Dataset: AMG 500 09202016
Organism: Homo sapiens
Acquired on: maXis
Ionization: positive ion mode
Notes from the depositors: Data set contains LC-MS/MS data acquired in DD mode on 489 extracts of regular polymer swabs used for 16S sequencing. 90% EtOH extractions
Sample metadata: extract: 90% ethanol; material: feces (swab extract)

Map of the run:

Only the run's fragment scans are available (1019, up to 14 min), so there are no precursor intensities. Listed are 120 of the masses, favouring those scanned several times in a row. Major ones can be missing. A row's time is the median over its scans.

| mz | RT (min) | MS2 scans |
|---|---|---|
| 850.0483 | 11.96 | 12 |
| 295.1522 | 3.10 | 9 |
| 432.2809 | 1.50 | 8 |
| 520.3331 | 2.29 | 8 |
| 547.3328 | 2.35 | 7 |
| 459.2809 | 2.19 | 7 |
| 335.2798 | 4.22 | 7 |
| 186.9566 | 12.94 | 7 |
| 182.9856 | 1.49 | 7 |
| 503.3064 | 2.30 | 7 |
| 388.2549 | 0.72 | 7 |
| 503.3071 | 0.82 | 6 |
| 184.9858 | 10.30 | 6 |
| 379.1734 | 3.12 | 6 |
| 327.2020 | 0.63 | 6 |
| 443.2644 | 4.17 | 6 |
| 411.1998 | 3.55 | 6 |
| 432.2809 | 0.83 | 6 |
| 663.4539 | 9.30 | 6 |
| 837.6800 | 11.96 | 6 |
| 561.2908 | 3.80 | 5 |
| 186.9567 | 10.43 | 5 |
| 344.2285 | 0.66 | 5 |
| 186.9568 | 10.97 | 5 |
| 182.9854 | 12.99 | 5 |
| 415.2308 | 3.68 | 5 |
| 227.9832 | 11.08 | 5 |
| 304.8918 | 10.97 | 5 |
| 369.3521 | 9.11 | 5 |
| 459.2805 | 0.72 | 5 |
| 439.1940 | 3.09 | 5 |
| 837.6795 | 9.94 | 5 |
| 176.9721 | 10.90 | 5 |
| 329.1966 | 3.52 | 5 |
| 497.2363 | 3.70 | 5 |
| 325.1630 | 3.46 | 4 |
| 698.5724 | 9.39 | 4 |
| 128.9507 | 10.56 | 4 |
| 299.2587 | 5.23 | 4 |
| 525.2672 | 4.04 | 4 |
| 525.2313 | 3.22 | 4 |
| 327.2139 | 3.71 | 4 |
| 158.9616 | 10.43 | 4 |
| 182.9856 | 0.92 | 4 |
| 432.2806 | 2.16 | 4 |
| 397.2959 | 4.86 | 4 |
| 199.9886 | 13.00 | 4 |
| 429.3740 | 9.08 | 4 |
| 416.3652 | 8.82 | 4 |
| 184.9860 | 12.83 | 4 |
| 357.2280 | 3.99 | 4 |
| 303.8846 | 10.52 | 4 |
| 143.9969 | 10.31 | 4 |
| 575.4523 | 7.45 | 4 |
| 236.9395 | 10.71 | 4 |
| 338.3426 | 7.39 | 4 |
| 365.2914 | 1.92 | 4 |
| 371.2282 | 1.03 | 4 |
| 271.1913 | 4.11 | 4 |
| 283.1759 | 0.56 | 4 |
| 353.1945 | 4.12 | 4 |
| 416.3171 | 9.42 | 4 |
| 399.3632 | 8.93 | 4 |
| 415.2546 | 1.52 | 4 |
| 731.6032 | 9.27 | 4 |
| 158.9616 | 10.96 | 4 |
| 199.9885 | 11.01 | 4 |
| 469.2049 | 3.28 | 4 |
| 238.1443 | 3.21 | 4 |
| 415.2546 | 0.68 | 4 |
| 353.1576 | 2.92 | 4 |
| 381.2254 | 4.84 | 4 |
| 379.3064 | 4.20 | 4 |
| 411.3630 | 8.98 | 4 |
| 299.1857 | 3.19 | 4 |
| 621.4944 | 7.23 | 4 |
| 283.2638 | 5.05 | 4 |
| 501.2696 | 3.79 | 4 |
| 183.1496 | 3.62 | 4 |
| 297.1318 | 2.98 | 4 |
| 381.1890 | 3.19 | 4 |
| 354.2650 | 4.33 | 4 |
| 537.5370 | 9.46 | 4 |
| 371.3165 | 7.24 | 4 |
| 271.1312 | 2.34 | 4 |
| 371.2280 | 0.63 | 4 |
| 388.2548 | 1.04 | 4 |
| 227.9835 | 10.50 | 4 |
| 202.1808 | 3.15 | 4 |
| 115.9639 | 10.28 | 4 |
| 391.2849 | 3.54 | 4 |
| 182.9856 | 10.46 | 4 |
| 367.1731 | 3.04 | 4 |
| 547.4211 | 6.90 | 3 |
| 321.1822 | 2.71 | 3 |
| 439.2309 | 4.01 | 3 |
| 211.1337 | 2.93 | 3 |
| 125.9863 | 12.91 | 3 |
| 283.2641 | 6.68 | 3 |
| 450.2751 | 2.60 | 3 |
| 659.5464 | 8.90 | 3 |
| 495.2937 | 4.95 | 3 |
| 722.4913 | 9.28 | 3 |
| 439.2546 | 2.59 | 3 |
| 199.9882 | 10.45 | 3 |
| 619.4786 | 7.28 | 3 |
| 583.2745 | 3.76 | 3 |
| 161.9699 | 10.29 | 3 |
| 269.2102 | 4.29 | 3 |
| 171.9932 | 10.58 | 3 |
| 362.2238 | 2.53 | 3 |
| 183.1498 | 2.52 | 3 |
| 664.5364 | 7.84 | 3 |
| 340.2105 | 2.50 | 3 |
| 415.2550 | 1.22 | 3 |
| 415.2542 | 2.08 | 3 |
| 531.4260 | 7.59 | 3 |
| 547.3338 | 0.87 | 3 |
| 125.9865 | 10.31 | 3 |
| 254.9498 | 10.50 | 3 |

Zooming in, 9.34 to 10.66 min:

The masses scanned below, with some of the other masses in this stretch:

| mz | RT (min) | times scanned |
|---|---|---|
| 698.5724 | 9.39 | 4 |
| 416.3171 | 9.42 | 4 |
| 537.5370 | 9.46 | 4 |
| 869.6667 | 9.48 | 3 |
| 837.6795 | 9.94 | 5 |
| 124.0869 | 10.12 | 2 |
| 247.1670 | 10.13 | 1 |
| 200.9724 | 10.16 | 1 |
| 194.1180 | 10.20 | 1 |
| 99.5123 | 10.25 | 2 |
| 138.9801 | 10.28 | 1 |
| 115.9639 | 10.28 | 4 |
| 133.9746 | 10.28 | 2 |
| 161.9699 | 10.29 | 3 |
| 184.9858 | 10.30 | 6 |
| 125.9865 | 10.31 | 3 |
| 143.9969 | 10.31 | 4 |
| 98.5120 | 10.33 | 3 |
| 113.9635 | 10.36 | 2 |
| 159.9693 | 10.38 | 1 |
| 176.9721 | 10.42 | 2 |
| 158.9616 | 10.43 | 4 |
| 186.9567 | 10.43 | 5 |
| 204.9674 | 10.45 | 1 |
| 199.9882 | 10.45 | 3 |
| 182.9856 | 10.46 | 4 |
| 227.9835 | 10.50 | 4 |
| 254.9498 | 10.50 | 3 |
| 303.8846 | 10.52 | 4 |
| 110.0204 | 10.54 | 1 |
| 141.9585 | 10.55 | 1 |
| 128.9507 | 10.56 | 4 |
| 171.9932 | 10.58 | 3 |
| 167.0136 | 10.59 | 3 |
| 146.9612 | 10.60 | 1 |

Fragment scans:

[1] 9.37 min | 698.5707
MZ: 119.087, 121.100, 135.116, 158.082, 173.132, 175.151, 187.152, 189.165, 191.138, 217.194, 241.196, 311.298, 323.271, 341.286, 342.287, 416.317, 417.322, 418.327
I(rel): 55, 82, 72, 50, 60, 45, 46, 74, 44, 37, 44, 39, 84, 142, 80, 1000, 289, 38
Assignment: Tentative composition C44H76NO5+. This scan alone may not settle the call. Estimated probability 0.74.
Candidates for C44H77NO6 [M+H-H2O]+, with the chance of each: CCCCCCCCCCCCCCCCCC(=O)OC1CCC2(C)C(CCC3C2CC(O)C2(C)C(C(C)CCC(=O)NCC(=O)O)CCC32)C1, p=0.22; not listed, p=0.78
Assigned peaks: 416.317: C26H42NO3+; 323.271: C24H35+; 241.196: C18H25+; 173.132: C13H17+; 135.116: C10H15+

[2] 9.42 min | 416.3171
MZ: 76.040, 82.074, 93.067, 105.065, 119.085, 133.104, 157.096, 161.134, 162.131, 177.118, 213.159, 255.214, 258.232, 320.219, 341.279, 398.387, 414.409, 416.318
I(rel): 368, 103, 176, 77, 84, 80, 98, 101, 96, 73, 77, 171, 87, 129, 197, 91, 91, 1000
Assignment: Tentative composition C26H42NO3+.

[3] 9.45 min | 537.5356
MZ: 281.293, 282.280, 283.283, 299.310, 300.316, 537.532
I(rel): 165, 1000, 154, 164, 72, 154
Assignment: Tentatively N-[2-(hexadecanoylamino)ethyl]hexadecanamide, CCCCCCCCCCCCCCCC(=O)NCCNC(=O)CCCCCCCCCCCCCCC or a related isomer (C34H68N2O2, [M+H]+). Estimated probability 0.63. Class: Fatty Acyls. This scan alone may not settle the call.
Assigned peaks: 537.532: C34H69N2O2+ precursor; 282.280: C18H36NO+; 281.293: C18H37N2+

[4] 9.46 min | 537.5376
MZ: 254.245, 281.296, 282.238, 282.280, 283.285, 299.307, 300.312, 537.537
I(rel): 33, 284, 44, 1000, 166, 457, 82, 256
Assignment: Tentatively N-[2-(hexadecanoylamino)ethyl]hexadecanamide, CCCCCCCCCCCCCCCC(=O)NCCNC(=O)CCCCCCCCCCCCCCC or a related isomer (C34H68N2O2, [M+H]+). Estimated probability 0.67. Class: Fatty Acyls.
Assigned peaks: 537.537: C34H69N2O2+ precursor; 282.280: C18H36NO+; 281.296: C18H37N2+

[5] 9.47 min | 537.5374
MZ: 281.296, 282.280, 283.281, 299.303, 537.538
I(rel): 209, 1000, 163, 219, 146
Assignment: Tentatively N-[2-(hexadecanoylamino)ethyl]hexadecanamide, CCCCCCCCCCCCCCCC(=O)NCCNC(=O)CCCCCCCCCCCCCCC or a related isomer (C34H68N2O2, [M+H]+). Estimated probability 0.68. Class: Fatty Acyls.
Assigned peaks: 537.538: C34H69N2O2+ precursor; 299.303: C18H39N2O+; 282.280: C18H36NO+; 281.296: C18H37N2+

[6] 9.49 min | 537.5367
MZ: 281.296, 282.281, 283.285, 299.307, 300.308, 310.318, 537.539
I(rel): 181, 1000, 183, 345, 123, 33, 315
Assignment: The ion is C34H69N2O2+. This scan alone may not settle the call.

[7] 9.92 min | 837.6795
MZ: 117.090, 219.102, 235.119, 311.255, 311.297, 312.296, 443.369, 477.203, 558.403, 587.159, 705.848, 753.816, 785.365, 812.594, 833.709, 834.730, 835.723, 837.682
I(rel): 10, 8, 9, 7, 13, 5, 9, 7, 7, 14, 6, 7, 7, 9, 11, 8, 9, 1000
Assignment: Tentative composition C48H94NaO9+. Another ion of the same compound would help confirm this.

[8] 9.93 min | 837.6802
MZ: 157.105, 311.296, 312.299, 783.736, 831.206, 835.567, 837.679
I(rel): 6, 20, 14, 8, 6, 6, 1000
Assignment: Tentative composition C48H94NaO9+. Another ion of the same compound would help confirm this.

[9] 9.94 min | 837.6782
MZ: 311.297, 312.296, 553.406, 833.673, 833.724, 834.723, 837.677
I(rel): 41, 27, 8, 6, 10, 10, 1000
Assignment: Tentative composition C48H94NaO9+. Another ion of the same compound would help confirm this.

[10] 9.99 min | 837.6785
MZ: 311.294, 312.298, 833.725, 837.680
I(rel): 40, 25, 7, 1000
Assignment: Tentative composition C48H94NaO9+. Estimated probability 0.62.
Candidates for C48H94O9 [M+Na]+, with the chance of each: CCCCCCCCCCCCCCCCCC(=O)OCCOCCOCCOCCOCCOCCOC(=O)CCCCCCCCCCCCCCCCC, p=0.49; not listed, p=0.51
Assigned peaks: 837.680: C48H94NaO9+ precursor; 311.294: C20H39O2+

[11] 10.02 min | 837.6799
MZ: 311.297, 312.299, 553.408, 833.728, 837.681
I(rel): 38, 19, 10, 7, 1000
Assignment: Tentative composition C48H94NaO9+. Another ion of the same compound would help confirm this.

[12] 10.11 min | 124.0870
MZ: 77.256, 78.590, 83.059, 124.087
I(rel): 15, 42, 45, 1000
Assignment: The ion is C6H10N3+. This scan alone may not settle the call.

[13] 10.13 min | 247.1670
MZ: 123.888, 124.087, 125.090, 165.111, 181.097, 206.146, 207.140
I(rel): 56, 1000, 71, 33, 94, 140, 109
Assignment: The ion is C12H19N6+. This scan alone may not settle the call. Estimated probability 0.97.
Assigned peaks: 124.087: C6H10N3+

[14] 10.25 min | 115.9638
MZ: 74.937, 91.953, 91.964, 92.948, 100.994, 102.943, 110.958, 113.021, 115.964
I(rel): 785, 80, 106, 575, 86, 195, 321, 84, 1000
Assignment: Likely inorganic or metal-containing ion. Estimated probability 0.80.

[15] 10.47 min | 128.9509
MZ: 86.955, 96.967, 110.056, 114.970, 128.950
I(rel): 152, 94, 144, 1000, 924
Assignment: Tentative composition C2H3Cl2O2+. Much of the strong signal is not assigned to this ion.

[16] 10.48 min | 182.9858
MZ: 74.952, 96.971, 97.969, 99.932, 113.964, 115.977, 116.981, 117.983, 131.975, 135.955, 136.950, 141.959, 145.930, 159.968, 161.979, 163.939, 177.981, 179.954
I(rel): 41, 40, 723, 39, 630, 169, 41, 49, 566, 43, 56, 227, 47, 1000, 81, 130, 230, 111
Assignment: Likely inorganic or metal-containing ion. Estimated probability 0.80.

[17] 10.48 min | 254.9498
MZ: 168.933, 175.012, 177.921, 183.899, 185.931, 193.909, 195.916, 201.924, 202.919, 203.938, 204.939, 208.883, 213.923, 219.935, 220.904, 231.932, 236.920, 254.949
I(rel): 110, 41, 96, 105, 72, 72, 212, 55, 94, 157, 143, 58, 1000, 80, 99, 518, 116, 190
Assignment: Tentative composition C7H6Cl3N2O2+. This scan alone may not settle the call.

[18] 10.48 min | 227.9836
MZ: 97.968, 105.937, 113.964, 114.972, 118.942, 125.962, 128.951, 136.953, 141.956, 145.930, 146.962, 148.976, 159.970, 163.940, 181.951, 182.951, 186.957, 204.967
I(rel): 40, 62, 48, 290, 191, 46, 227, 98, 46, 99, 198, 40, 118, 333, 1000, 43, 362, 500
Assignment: Likely inorganic or metal-containing ion. Estimated probability 0.80.

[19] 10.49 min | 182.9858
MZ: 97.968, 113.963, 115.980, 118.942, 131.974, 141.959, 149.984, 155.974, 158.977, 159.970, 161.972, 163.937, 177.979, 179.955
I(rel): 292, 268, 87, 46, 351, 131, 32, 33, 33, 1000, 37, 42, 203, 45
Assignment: Likely inorganic or metal-containing ion. Estimated probability 0.80.

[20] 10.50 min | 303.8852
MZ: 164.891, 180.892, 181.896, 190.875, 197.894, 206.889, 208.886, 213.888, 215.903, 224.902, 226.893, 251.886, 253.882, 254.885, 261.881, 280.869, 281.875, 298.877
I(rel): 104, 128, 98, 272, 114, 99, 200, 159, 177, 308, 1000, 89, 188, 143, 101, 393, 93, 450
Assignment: Likely inorganic or metal-containing ion. Estimated probability 0.80.

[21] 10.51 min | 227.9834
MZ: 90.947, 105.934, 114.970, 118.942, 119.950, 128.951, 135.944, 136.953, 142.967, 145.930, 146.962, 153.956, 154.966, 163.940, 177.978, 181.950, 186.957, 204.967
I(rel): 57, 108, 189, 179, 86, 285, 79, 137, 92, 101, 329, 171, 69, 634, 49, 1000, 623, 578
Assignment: Likely inorganic or metal-containing ion. Estimated probability 0.80.

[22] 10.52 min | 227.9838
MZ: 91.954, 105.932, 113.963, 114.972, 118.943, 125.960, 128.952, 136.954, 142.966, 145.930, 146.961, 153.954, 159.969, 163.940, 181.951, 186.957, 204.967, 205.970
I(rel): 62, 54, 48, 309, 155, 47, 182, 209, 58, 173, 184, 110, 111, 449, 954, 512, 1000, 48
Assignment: Likely inorganic or metal-containing ion. Estimated probability 0.80.

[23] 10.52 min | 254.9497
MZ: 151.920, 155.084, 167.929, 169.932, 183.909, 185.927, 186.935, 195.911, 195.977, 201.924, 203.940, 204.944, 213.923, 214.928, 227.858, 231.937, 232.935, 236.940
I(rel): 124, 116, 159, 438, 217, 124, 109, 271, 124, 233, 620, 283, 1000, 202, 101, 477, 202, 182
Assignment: Likely inorganic or metal-containing ion. Estimated probability 0.80.

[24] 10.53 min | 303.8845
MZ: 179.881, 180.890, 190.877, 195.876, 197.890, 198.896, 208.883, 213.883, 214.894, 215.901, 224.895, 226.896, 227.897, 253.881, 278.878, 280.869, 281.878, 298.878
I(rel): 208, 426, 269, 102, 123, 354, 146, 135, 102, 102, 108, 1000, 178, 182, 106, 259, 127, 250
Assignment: Tentative composition C4H5Cl2KNO6S+. This scan alone may not settle the call.

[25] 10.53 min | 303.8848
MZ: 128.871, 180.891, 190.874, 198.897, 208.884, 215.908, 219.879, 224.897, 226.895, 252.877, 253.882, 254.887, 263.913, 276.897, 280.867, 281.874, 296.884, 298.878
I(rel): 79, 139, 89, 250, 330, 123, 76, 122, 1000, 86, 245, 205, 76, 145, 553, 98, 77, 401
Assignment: Likely inorganic or metal-containing ion. Estimated probability 0.80.

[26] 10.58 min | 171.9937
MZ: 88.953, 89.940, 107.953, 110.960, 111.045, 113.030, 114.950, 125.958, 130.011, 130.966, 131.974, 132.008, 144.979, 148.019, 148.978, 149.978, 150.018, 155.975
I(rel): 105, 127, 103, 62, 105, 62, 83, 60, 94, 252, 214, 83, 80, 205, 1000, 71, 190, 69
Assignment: Likely inorganic or metal-containing ion. This scan alone may not settle the call. Estimated probability 0.78.

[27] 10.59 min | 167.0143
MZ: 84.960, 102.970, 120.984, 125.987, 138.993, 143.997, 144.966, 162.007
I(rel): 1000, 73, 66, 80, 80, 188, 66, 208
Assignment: Probably not a sample metabolite as such: manganese adduct ion, MnC6H10NO+. Estimated probability 0.63.

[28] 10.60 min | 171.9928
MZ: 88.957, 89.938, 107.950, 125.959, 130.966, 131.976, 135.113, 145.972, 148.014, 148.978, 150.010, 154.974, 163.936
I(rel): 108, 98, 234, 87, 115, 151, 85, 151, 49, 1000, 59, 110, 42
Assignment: Likely inorganic or metal-containing ion. Estimated probability 0.80.

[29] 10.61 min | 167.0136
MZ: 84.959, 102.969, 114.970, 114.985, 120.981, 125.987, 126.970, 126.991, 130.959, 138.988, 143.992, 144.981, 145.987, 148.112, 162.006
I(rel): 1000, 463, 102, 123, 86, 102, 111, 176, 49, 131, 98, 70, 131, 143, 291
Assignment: Probably not a sample metabolite as such: calcium adduct ion, CaC5H7N2O2+. This scan alone may not settle the call. Estimated probability 0.81.

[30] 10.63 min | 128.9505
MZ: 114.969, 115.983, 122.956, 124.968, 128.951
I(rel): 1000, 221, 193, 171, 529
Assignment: Tentative composition C2H3Cl2O2+. This scan alone may not settle the call. Much of the strong signal is not assigned to this ion.

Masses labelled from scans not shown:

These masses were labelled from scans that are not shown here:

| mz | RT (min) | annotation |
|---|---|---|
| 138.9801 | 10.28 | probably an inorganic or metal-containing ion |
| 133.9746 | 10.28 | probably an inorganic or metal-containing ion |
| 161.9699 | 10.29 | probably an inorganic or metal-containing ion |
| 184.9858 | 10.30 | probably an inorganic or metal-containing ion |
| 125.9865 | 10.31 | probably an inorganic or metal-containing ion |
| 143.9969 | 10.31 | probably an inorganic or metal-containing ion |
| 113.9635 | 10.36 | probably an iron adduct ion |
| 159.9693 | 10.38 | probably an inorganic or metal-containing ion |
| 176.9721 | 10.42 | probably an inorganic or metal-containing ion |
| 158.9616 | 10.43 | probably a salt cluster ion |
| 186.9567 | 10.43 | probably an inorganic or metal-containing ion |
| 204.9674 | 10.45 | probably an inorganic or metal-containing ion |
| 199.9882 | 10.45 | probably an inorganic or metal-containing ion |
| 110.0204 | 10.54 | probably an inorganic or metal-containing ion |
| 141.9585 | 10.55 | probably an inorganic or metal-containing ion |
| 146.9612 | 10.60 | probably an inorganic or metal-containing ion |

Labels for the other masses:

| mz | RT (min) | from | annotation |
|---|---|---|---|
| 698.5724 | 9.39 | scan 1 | tentatively C44H76NO5+ |
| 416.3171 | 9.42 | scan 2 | tentatively C26H42NO3+ |
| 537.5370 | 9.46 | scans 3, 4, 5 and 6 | tentatively N-[2-(hexadecanoylamino)ethyl]hexadecanamide or an isomer, C34H68N2O2 [M+H]+, usually a lab contaminant |
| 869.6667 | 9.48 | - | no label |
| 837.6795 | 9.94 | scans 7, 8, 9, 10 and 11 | tentatively C48H94NaO9+ |
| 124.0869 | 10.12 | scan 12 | probably C6H10N3+ |
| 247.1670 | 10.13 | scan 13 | probably C12H19N6+ |
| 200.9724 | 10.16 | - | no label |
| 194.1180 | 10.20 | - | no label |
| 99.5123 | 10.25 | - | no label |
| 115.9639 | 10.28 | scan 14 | probably an inorganic or metal-containing ion |
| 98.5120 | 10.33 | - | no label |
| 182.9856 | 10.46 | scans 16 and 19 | probably an inorganic or metal-containing ion |
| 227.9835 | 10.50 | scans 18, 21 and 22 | probably an inorganic or metal-containing ion |
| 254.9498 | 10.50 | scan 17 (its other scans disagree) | tentatively C7H6Cl3N2O2+ |
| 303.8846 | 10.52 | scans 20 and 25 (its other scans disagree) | probably an inorganic or metal-containing ion |
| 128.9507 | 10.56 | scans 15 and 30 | tentatively C2H3Cl2O2+ (the spectrum may be mixed) |
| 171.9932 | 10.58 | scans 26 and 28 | probably an inorganic or metal-containing ion |
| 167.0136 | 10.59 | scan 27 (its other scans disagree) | probably a manganese adduct ion |